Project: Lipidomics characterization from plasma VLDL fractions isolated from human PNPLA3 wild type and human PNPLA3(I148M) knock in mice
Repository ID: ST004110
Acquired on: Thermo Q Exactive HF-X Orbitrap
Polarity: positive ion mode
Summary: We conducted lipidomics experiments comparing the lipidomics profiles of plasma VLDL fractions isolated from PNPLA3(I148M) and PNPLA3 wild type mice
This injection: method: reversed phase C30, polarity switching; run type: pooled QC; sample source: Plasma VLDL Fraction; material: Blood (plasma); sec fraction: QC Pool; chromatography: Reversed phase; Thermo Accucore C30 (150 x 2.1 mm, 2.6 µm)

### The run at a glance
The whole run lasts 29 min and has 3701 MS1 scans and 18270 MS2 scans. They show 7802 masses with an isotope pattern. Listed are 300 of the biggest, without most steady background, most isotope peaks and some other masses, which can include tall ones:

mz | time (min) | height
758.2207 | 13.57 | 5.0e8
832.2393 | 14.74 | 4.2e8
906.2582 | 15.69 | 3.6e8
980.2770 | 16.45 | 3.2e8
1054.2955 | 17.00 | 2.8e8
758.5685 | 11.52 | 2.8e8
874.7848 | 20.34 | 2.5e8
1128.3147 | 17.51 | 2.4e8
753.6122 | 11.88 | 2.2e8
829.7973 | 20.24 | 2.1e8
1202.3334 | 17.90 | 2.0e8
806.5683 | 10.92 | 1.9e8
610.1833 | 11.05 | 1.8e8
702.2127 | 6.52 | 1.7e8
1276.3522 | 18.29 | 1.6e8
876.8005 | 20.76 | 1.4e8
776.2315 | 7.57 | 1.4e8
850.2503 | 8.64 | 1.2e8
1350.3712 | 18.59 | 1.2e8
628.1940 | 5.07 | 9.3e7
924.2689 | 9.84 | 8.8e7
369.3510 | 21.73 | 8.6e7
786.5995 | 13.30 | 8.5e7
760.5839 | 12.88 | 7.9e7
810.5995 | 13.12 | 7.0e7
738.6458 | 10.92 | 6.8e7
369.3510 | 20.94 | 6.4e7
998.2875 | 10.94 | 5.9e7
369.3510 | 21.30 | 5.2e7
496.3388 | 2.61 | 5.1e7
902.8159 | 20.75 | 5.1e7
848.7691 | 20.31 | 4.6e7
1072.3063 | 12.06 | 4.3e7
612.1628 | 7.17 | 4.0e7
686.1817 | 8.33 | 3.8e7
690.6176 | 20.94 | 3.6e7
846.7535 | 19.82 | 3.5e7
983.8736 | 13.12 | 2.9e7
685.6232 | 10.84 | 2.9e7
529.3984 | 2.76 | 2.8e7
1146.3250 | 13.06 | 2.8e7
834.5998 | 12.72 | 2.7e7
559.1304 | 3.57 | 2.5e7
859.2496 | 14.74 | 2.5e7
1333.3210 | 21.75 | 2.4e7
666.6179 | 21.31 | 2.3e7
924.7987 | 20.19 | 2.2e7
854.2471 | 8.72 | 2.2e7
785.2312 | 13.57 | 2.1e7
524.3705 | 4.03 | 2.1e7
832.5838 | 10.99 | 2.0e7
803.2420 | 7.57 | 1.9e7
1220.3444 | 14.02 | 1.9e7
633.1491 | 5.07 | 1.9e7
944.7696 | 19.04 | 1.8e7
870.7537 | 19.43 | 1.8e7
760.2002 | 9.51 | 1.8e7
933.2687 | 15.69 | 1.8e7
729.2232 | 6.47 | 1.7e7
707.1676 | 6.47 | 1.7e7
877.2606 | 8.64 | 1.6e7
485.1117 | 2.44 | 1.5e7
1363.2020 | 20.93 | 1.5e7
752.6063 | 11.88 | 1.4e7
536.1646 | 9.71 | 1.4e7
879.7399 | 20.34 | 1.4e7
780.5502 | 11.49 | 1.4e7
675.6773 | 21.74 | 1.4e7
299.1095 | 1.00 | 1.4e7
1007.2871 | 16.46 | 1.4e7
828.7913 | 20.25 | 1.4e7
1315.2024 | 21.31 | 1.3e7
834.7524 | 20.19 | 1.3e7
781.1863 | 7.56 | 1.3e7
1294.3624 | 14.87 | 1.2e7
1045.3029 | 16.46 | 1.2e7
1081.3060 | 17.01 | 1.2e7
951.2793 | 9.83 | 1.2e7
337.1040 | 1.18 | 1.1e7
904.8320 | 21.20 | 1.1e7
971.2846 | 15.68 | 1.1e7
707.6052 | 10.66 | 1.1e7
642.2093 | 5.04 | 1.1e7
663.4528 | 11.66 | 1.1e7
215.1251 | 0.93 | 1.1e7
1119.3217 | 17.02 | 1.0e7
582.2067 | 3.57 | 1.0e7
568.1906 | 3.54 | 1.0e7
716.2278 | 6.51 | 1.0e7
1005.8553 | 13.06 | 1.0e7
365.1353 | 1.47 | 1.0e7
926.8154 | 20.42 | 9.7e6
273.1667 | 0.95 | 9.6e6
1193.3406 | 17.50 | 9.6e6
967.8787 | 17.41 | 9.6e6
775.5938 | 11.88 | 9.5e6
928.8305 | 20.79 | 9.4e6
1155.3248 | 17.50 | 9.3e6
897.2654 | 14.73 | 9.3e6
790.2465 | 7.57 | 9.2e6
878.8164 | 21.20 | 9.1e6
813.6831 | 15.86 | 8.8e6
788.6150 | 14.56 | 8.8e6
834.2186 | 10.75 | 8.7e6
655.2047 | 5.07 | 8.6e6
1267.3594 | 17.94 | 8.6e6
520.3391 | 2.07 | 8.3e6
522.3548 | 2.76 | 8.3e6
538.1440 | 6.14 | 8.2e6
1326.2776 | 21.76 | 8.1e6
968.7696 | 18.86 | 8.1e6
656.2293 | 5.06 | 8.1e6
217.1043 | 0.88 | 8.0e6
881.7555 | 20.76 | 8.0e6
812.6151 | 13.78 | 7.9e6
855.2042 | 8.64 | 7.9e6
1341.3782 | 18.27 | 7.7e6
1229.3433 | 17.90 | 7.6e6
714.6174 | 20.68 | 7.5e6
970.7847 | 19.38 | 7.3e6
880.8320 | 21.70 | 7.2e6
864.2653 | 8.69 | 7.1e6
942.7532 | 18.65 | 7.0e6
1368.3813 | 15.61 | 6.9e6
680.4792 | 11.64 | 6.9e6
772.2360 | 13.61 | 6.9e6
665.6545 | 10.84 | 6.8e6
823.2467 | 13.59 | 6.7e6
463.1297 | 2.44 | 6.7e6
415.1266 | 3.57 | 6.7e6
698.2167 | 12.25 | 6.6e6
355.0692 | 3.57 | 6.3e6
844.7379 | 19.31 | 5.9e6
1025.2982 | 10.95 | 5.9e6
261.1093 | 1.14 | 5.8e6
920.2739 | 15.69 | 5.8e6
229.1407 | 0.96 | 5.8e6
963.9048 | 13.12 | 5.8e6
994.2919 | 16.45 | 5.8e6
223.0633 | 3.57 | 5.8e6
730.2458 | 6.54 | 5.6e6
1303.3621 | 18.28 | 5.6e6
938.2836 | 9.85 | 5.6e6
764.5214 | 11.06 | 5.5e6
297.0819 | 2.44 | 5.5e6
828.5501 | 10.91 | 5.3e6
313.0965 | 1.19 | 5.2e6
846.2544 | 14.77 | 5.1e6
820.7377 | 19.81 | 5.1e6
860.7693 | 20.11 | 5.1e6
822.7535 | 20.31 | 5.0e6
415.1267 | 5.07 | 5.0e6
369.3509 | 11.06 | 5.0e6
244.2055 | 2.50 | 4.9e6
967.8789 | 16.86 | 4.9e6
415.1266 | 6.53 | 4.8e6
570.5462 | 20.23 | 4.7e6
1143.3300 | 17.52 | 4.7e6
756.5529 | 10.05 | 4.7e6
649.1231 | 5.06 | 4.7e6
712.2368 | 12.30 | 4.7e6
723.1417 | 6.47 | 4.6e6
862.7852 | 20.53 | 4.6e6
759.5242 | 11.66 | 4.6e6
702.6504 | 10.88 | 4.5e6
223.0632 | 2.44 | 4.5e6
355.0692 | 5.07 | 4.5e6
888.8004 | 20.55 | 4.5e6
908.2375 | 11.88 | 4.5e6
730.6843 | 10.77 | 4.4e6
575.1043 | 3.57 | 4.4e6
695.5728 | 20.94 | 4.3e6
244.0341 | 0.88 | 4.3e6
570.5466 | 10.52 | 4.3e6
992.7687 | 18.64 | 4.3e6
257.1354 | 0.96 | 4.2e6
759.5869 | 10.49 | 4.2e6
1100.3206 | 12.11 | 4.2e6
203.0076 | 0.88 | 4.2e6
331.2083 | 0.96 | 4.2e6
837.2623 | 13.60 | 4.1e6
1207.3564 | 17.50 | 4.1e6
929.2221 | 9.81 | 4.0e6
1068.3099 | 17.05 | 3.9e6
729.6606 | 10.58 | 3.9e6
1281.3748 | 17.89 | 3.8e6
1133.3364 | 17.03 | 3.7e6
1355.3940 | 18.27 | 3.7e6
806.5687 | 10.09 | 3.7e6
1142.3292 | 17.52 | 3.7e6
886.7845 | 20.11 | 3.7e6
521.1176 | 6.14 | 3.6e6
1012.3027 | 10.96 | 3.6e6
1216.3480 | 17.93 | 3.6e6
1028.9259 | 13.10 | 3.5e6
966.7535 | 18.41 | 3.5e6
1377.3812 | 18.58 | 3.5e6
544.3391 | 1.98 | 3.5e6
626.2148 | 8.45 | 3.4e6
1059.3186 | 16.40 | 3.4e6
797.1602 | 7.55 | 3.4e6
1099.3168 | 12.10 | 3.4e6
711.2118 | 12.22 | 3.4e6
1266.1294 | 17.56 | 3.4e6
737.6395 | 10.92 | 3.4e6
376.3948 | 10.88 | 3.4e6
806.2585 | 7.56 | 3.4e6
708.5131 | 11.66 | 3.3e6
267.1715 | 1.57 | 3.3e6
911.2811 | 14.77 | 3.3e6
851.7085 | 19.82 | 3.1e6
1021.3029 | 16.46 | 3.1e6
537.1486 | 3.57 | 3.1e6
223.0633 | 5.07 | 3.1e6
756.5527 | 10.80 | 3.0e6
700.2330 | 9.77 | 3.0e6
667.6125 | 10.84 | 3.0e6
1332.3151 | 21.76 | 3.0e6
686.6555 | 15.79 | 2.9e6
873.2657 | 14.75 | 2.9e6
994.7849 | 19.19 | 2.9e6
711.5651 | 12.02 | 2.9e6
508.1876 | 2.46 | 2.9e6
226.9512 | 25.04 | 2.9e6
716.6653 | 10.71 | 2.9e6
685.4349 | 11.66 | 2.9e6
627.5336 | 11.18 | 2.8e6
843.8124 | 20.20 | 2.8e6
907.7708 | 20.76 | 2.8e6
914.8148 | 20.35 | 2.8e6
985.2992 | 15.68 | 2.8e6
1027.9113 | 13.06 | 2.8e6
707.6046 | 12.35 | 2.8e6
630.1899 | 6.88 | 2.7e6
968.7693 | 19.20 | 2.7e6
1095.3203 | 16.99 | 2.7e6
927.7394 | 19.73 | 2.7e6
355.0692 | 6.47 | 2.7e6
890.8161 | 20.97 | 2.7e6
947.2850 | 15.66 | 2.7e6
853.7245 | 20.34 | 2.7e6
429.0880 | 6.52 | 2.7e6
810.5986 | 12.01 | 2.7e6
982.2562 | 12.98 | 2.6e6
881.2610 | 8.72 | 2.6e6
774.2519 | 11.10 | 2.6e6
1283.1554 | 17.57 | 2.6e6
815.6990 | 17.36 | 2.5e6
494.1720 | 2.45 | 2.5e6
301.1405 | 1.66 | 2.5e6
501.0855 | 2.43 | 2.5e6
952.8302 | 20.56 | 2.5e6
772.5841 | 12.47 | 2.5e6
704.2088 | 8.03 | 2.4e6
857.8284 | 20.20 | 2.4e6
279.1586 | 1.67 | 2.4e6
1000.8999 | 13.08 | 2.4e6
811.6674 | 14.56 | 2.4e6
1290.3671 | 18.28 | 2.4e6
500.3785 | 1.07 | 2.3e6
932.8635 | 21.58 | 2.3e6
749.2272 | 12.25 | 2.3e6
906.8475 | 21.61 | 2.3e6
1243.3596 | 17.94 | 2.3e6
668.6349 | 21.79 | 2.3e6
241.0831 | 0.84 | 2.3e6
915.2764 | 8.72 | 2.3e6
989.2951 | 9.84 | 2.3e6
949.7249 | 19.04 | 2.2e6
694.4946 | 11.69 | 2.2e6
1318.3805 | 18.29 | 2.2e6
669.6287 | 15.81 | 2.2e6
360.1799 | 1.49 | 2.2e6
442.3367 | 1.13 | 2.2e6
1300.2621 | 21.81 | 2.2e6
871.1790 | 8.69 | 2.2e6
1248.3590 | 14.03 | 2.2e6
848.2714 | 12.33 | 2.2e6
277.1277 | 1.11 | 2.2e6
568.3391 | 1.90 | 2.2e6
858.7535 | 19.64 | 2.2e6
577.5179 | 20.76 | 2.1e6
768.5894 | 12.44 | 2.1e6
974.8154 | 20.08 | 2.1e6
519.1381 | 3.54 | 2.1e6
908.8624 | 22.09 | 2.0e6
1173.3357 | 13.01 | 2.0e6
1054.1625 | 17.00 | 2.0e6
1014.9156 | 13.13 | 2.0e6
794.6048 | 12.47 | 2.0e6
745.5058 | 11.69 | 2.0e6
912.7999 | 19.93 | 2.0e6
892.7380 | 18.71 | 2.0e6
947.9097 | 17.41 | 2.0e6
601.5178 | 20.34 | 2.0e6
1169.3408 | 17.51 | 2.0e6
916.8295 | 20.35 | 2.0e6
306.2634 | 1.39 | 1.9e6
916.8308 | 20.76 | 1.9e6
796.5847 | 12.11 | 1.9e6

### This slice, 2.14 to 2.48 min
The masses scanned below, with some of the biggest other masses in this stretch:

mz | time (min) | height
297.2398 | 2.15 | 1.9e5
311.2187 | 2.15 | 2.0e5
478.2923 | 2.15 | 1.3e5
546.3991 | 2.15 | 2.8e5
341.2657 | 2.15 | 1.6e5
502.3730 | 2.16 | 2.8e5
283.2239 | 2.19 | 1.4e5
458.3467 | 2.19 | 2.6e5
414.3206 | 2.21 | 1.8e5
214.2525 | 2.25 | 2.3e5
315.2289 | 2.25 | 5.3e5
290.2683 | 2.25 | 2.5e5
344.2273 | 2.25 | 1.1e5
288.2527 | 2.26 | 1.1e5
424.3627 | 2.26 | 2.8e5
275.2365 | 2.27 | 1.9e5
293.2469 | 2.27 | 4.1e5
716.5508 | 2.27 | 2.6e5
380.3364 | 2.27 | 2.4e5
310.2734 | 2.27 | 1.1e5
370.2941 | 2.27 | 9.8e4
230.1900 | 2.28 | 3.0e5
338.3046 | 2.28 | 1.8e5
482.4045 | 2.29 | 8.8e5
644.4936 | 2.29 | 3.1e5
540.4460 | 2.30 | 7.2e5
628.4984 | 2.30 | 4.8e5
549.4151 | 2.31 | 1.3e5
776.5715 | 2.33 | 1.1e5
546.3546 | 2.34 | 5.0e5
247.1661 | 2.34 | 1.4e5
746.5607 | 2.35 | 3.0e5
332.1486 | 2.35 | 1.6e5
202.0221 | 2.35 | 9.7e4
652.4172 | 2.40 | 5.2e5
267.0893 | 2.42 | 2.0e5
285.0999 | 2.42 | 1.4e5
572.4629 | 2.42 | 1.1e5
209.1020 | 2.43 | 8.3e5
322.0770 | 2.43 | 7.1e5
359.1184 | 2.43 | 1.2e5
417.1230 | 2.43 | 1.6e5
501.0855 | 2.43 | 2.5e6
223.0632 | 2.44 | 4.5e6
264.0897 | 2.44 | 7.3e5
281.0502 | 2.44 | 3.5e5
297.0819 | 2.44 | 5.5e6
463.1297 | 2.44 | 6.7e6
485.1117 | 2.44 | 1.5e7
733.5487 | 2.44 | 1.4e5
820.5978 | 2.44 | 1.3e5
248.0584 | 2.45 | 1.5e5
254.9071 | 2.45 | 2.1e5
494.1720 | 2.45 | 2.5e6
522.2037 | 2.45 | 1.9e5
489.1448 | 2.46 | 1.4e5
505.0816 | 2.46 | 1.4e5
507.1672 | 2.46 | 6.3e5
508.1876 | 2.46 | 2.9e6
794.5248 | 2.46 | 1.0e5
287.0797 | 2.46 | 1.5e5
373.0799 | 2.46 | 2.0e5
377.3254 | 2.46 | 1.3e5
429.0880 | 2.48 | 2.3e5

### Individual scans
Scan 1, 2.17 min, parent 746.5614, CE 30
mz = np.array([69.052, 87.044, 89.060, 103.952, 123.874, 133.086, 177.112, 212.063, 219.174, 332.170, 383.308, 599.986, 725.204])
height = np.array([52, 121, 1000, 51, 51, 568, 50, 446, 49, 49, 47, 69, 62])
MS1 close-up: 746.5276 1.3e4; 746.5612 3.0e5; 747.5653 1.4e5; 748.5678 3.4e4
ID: [M+NH4]+ of C37H76O13; a weak lead is CCCCCCCCCCCCCOCCOCCOCCOCCOCCOCCOCCOCCOCCOCCOCCOCCO or something close to it. (p = 0.51).
Structure candidates for C37H76O13 [M+NH4]+, most likely first:
- CCCCCCCCCCCCCOCCOCCOCCOCCOCCOCCOCCOCCOCCOCCOCCOCCO 39%
- CC(C)CCCCCCCCCCOCCOCCOCCOCCOCCOCCOCCOCCOCCOCCOCCOCCO 4%
- none of these 57%
Assigned peaks:
- 87.044: C4H7O2+
- 89.060: C4H9O2+
- 133.086: C6H13O3+
- 177.112: C8H17O4+
- 219.174: C15H23O+

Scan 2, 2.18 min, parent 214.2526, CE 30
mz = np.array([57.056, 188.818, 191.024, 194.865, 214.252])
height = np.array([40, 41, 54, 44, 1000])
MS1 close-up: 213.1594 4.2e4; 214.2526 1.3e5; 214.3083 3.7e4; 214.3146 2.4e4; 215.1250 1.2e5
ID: Ion formula probably C14H32N+.

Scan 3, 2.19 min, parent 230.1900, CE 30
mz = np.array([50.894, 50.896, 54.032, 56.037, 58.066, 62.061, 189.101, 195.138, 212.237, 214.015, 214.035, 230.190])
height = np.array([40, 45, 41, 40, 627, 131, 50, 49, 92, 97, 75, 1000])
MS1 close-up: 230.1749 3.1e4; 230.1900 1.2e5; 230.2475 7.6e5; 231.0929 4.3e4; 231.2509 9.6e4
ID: Ion formula probably C16H24N+. (p = 0.66) The spectrum may be mixed.
Assigned peaks:
- 58.066: C3H8N+ loss of C13H16
- 230.190: precursor

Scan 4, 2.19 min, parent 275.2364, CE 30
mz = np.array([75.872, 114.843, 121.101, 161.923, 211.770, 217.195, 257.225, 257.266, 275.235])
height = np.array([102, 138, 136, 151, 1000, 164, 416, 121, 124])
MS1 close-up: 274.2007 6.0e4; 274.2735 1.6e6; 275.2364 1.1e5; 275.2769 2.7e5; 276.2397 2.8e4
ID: Ion formula C19H31O+; adduct and structure open. This ion alone may not settle the call. The spectrum may be mixed.

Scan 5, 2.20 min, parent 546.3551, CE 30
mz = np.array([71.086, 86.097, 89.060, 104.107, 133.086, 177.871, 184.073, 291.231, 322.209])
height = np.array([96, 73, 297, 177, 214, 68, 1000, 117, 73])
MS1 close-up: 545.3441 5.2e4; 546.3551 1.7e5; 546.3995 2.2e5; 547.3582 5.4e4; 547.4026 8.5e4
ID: Likely formula C28H52NO7P ([M+H]+, ion C28H53NO7P+). (p = 0.72) The spectrum may be mixed.
Assigned peaks:
- 71.086: C5H11+
- 86.097: C5H12N+
- 104.107: C5H14NO+
- 184.073: C5H15NO4P+

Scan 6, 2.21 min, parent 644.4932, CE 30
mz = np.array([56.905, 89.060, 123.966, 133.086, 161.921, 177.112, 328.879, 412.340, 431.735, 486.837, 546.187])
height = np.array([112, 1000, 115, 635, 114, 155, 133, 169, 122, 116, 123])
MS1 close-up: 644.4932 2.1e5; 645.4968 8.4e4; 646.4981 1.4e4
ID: Likely formula C32H66O11 ([M+NH4]+, ion C32H70NO11+). This scan alone may not settle the call. (p = 0.84).
Structure candidates for C32H66O11 [M+NH4]+, most likely first:
- CCCCCCCCCCCCOCCOCCOCCOCCOCCOCCOCCOCCOCCOCCO 30%
- CC(C)CC(C)CC(CC(C)C)OCCOCCOCCOCCOCCOCCOCCOCCOCCOCCO 5%
- CCCCCCCCCCC(C)OCCOCCOCCOCCOCCOCCOCCOCCOCCOCCO (in silico) 3%
- none of these 62%
Assigned peaks:
- 89.060: C4H9O2+
- 133.086: C6H13O3+
- 177.112: C8H17O4+

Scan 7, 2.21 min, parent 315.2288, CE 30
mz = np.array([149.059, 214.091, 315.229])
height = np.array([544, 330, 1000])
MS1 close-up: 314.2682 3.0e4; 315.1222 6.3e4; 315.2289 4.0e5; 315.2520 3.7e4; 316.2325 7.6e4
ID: Ion formula C19H32NaO2+; adduct and structure open. This ion alone may not settle the call.

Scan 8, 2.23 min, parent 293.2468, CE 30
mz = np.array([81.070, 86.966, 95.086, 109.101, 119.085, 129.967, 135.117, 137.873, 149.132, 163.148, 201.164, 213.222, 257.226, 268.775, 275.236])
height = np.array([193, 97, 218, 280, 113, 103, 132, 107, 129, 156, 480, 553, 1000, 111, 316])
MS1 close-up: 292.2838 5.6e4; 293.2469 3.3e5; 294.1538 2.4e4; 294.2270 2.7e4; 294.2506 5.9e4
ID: Appears at about the same time as scan 7, and together they fit one molecule, C19H32O2, as [M+Na]+ there and [M+H]+ here. That would make the ion C19H33O2+.
Assigned peaks:
- 81.070: C6H9+
- 95.086: C7H11+ loss of C12H22O2
- 109.101: C8H13+ loss of C11H20O2
- 119.085: C9H11+ loss of C10H22O2
- 135.117: C10H15+ loss of C9H18O2
- 149.132: C11H17+ loss of C8H16O2
- 163.148: C12H19+ loss of C7H14O2
- 213.222: C14H29O+ loss of C5H4O
- 257.226: C19H29+ loss of 2 H2O
- 275.236: C19H31O+ loss of H2O

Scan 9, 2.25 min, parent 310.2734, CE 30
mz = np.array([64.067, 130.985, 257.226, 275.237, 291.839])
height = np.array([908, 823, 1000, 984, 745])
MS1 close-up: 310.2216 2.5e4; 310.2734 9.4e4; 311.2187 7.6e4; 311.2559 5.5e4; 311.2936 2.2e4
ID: Elutes with scan 7, and the two masses fit one molecule, C19H32O2, as [M+Na]+ there and [M+NH4]+ here. That would make the ion C19H36NO2+.

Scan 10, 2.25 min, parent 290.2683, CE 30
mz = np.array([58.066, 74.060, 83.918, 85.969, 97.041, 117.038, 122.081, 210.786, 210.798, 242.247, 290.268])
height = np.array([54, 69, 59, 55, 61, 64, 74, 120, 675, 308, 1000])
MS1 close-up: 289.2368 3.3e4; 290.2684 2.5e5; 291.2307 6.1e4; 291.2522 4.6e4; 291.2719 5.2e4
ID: Ion formula probably C16H36NO3+. The call may need more than this one scan.

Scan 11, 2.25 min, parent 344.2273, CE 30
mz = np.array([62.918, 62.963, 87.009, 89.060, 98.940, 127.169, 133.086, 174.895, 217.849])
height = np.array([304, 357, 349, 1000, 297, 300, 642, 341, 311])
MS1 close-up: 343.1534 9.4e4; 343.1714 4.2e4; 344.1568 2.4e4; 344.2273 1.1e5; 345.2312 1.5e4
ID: [M+NH4]+ of C14H30O8; best candidate, uncertain: heptaethylene glycol, OCCOCCOCCOCCOCCOCCOCCO.

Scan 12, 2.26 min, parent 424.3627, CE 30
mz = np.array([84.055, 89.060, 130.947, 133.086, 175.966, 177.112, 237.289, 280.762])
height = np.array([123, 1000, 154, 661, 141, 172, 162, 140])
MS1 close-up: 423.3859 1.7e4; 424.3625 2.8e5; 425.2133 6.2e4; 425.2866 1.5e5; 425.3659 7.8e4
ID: [M+NH4]+ of C22H46O6; a weak lead is Laureth-5, CCCCCCCCCCCCOCCOCCOCCOCCOCCO or something close to it. (p = 0.69).
Structure candidates for C22H46O6 [M+NH4]+, most likely first:
- Laureth-5, CCCCCCCCCCCCOCCOCCOCCOCCOCCO 16%
- CCCCCCCOCCOCCOCCOCCOCCOCCCCC 5%
- CCCCCCCCOCCOCCOCCOCCOCCOCCCC 4%
- CCCCCCOCCOCCOCCOCCOCCOCCCCCC 4%
- none of these 71%

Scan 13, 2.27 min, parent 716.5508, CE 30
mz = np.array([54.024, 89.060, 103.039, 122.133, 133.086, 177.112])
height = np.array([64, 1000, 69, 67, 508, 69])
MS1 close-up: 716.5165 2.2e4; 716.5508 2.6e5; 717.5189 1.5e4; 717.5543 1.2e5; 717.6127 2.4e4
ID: Likely formula C36H74O12 ([M+NH4]+, ion C36H78NO12+). (p = 0.74). Class: Organooxygen compounds.
Structure candidates for C36H74O12 [M+NH4]+, most likely first:
- CCCCCCCCCCCCCCOCCOCCOCCOCCOCCOCCOCCOCCOCCOCCOCCO 27%
- none of these 73%
Assigned peaks:
- 89.060: C4H9O2+
- 103.039: C4H7O3+
- 133.086: C6H13O3+
- 177.112: C8H17O4+

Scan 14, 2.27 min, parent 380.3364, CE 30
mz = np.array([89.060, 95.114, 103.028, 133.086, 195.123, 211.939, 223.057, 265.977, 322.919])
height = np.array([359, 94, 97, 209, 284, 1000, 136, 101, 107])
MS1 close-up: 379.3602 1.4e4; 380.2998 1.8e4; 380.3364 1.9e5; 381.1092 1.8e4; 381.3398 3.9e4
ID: Ion formula C20H46NO5+; adduct and structure open. Much of the strong signal is not assigned to this ion.

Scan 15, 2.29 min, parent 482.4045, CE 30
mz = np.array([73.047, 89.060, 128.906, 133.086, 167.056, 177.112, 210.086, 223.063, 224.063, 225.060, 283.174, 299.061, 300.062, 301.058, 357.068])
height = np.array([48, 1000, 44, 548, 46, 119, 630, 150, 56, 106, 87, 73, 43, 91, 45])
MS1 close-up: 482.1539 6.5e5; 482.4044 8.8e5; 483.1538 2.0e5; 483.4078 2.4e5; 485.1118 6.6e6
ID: Likely formula C25H52O7 ([M+NH4]+, ion C25H56NO7+). This scan alone may not settle the call. (p = 0.71).
Structure candidates for C25H52O7 [M+NH4]+, most likely first:
- CCCCCCCCCCCCCOCCOCCOCCOCCOCCOCCO 7%
- CCCCCCCCCCCC(C)OCCOCCOCCOCCOCCOCCO (in silico) 4%
- none of these 89%
Assigned peaks:
- 167.056: C5H11O6+

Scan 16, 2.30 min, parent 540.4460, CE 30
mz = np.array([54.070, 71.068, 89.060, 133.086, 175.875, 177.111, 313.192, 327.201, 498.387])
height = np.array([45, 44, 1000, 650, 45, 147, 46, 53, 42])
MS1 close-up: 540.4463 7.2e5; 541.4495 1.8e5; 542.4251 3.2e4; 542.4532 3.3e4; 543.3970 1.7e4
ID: [M+NH4]+ of C28H58O8; a weak lead is CCCCCCCCCCCCCCOCCOCCOCCOCCOCCOCCOCCO or something close to it. (p = 0.51). Class: Organooxygen compounds.
Structure candidates for C28H58O8 [M+NH4]+, most likely first:
- CCCCCCCCCCCCCCOCCOCCOCCOCCOCCOCCOCCO 35%
- none of these 65%

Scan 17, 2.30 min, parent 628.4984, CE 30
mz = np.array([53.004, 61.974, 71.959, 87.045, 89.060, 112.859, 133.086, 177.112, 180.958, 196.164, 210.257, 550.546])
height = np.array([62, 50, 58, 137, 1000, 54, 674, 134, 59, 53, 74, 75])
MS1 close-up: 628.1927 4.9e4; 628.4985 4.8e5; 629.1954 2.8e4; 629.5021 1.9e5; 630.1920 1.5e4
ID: [M+NH4]+ of C32H66O10; a weak lead is CCCCCCCCCCCCCCOCCOCCOCCOCCOCCOCCOCCOCCOCCO or something close to it. (p = 0.52).
Structure candidates for C32H66O10 [M+NH4]+, most likely first:
- CCCCCCCCCCCCCCOCCOCCOCCOCCOCCOCCOCCOCCOCCO 38%
- none of these 62%
Assigned peaks:
- 87.045: C4H7O2+
- 89.060: C4H9O2+
- 133.086: C6H13O3+
- 177.112: C8H17O4+

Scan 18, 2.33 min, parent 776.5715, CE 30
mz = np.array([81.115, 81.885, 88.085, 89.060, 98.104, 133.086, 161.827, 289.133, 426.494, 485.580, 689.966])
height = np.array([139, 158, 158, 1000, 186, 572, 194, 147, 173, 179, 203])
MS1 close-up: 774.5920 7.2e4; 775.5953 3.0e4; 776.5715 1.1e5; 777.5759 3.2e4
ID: Low-mass fragments fit 133.086 C6H13O3+, 89.060 C4H9O2+. Commonly read as 133.086 (polyethylene glycol unit), 89.060 (polyethylene glycol unit), though other structures fit.

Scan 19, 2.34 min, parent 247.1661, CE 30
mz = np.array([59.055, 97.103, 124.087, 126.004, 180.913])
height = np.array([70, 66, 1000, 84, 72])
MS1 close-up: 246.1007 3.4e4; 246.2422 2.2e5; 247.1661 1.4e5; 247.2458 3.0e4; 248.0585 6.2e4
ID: Possibly a dimer of the ion at 124.087. Low-mass fragments fit 124.087 C6H10N3+. Tentative formulas, best first: C12H19N6+ 0.20.

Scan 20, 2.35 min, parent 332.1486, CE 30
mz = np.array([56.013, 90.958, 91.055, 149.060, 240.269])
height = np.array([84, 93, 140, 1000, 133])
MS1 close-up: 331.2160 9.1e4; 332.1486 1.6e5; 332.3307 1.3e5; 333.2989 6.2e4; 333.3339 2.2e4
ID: Ion formula C18H22NO5+; adduct and structure open. (p = 0.93).
Assigned peaks:
- 56.013: C2H2NO+
- 91.055: C7H7+
- 149.060: C9H9O2+ loss of C9H13NO3

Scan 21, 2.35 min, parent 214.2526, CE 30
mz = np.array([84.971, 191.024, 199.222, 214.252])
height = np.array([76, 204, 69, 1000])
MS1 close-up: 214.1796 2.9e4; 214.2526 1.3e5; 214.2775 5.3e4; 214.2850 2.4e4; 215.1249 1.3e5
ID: Ion formula probably C14H32N+. The spectrum may be mixed.

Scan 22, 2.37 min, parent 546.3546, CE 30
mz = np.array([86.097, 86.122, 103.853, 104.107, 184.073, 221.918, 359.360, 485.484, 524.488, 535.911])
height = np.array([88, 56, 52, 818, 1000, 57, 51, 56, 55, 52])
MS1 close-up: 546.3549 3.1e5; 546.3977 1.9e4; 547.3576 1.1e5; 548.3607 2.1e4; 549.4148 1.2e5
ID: Fragments are those of a lysophosphatidylcholine. Mass fits LPC 20:3, C28H52NO7P, as [M+H]+. The chain is known only by its carbons and double bonds.
Assigned peaks:
- 86.097: C5H12N+
- 104.107: C5H14NO+
- 184.073: C5H15NO4P+

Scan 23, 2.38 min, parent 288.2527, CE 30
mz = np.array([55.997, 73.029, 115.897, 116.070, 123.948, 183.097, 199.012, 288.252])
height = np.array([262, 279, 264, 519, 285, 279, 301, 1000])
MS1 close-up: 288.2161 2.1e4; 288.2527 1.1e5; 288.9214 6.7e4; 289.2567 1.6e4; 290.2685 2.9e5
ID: Ion formula probably C16H34NO3+.

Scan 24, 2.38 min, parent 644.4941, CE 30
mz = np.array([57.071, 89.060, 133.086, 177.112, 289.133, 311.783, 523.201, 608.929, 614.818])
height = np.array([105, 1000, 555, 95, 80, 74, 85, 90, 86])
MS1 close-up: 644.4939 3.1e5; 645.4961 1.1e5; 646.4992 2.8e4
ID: Likely formula C32H66O11 ([M+NH4]+, ion C32H70NO11+). (p = 0.85). Class: Organooxygen compounds.
Structure candidates for C32H66O11 [M+NH4]+, most likely first:
- CCCCCCCCCCCCOCCOCCOCCOCCOCCOCCOCCOCCOCCOCCO 20%
- CC(C)CC(C)CC(CC(C)C)OCCOCCOCCOCCOCCOCCOCCOCCOCCOCCO 6%
- CCCCCCCCCCC(C)OCCOCCOCCOCCOCCOCCOCCOCCOCCOCCO (in silico) 4%
- none of these 70%
Assigned peaks:
- 57.071: C4H9+
- 89.060: C4H9O2+
- 133.086: C6H13O3+
- 177.112: C8H17O4+

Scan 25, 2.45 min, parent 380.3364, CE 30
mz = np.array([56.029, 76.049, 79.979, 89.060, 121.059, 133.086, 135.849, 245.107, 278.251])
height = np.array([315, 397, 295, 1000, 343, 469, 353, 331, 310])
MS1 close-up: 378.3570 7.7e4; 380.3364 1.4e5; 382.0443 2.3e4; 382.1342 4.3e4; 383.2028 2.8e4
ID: [M+NH4]+ of C20H42O5; a weak lead is 3,6,9,12-Tetraoxatetracosan-1-ol, CCCCCCCCCCCCOCCOCCOCCOCCO or something close to it. Much of the strong signal is not assigned to this ion.

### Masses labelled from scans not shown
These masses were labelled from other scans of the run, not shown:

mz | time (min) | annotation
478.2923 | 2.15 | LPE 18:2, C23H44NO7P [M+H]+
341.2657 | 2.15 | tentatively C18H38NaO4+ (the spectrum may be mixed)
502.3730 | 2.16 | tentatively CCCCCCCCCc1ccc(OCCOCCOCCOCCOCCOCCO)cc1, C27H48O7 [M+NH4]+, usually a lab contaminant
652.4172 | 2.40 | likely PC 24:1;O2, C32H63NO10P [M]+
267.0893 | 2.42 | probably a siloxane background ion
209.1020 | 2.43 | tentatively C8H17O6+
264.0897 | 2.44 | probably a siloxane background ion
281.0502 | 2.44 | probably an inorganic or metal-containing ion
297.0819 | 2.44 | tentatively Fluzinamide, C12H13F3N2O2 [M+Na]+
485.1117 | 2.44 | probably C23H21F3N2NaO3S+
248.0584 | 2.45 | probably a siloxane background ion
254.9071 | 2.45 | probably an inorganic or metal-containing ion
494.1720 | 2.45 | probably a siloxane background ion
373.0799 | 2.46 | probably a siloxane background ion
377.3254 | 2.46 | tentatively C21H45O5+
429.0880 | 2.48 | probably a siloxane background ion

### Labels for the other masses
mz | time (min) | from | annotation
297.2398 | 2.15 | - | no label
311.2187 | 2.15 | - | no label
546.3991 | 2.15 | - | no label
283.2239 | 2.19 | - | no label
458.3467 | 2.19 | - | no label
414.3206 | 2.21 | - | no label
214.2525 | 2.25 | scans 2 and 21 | tentatively C14H32N+
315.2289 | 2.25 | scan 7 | probably C19H32NaO2+, which with 293.2469 and 310.2734 fits [M+Na]+ of C19H32O2
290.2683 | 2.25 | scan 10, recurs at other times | tentatively C16H36NO3+ (perhaps background, or a peak's tail)
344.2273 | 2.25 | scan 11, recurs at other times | tentatively heptaethylene glycol, C14H30O8 [M+NH4]+, usually a lab contaminant (perhaps background, or a peak's tail)
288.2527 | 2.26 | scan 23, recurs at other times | tentatively C16H34NO3+ (perhaps background, or a peak's tail)
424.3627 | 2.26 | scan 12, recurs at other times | tentatively Laureth-5 or an isomer, C22H46O6 [M+NH4]+, usually a lab contaminant (perhaps background, or a peak's tail)
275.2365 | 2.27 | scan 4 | probably C19H31O+ (the spectrum may be mixed)
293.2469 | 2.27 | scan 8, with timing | probably [M+H]+ of the molecule that gives 315.2289 (C19H32O2)
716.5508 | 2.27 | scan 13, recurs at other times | probably C36H74O12 [M+NH4]+ (perhaps background, or a peak's tail)
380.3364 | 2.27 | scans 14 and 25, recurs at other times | tentatively 3,6,9,12-Tetraoxatetracosan-1-ol or an isomer, C20H42O5 [M+NH4]+ (the spectrum may be mixed), usually a lab contaminant (perhaps background, or a peak's tail)
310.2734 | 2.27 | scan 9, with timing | probably [M+NH4]+ of the molecule that gives 315.2289 (C19H32O2)
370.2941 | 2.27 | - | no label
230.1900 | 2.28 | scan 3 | tentatively C16H24N+ (the spectrum may be mixed)
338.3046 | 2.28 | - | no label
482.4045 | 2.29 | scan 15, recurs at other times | probably C25H52O7 [M+NH4]+ (perhaps background, or a peak's tail)
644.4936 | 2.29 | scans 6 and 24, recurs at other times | probably C32H66O11 [M+NH4]+ (perhaps background, or a peak's tail)
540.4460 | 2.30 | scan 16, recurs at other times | tentatively CCCCCCCCCCCCCCOCCOCCOCCOCCOCCOCCOCCO or an isomer, C28H58O8 [M+NH4]+, usually a lab contaminant (perhaps background, or a peak's tail)
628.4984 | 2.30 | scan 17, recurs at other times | tentatively CCCCCCCCCCCCCCOCCOCCOCCOCCOCCOCCOCCOCCOCCO or an isomer, C32H66O10 [M+NH4]+, usually a lab contaminant (perhaps background, or a peak's tail)
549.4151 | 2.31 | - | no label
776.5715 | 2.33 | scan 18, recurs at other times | no label (perhaps background, or a peak's tail)
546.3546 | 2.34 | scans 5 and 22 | LPC 20:3, C28H52NO7P [M+H]+
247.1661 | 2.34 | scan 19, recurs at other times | no label (perhaps background, or a peak's tail)
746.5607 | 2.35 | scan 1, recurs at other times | tentatively CCCCCCCCCCCCCOCCOCCOCCOCCOCCOCCOCCOCCOCCOCCOCCOCCO or an isomer, C37H76O13 [M+NH4]+, usually a lab contaminant (perhaps background, or a peak's tail)
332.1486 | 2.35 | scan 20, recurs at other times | C18H22NO5+ (perhaps background, or a peak's tail)
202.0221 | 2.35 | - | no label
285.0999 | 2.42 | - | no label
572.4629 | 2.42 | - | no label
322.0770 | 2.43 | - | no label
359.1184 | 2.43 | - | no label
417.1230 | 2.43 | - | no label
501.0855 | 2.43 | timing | probably [M+K]+ of the molecule that gives 485.1117 (C23H21F3N2O3S)
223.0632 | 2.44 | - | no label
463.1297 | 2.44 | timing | probably [M+H]+ of the molecule that gives 485.1117 (C23H21F3N2O3S)
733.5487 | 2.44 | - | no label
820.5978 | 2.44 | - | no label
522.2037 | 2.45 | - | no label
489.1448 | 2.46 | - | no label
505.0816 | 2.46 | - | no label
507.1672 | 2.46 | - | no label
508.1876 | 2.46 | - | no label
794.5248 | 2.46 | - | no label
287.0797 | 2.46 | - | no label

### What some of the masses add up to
- At 2.25 min, 3 masses probably come from one molecule, C19H32O2: 315.2289 [M+Na]+, 293.2469 [M+H]+ and 310.2734 [M+NH4]+.
- At 2.44 min, 3 masses probably come from one molecule, C23H21F3N2O3S: 485.1117 [M+Na]+, 463.1297 [M+H]+ and 501.0855 [M+K]+.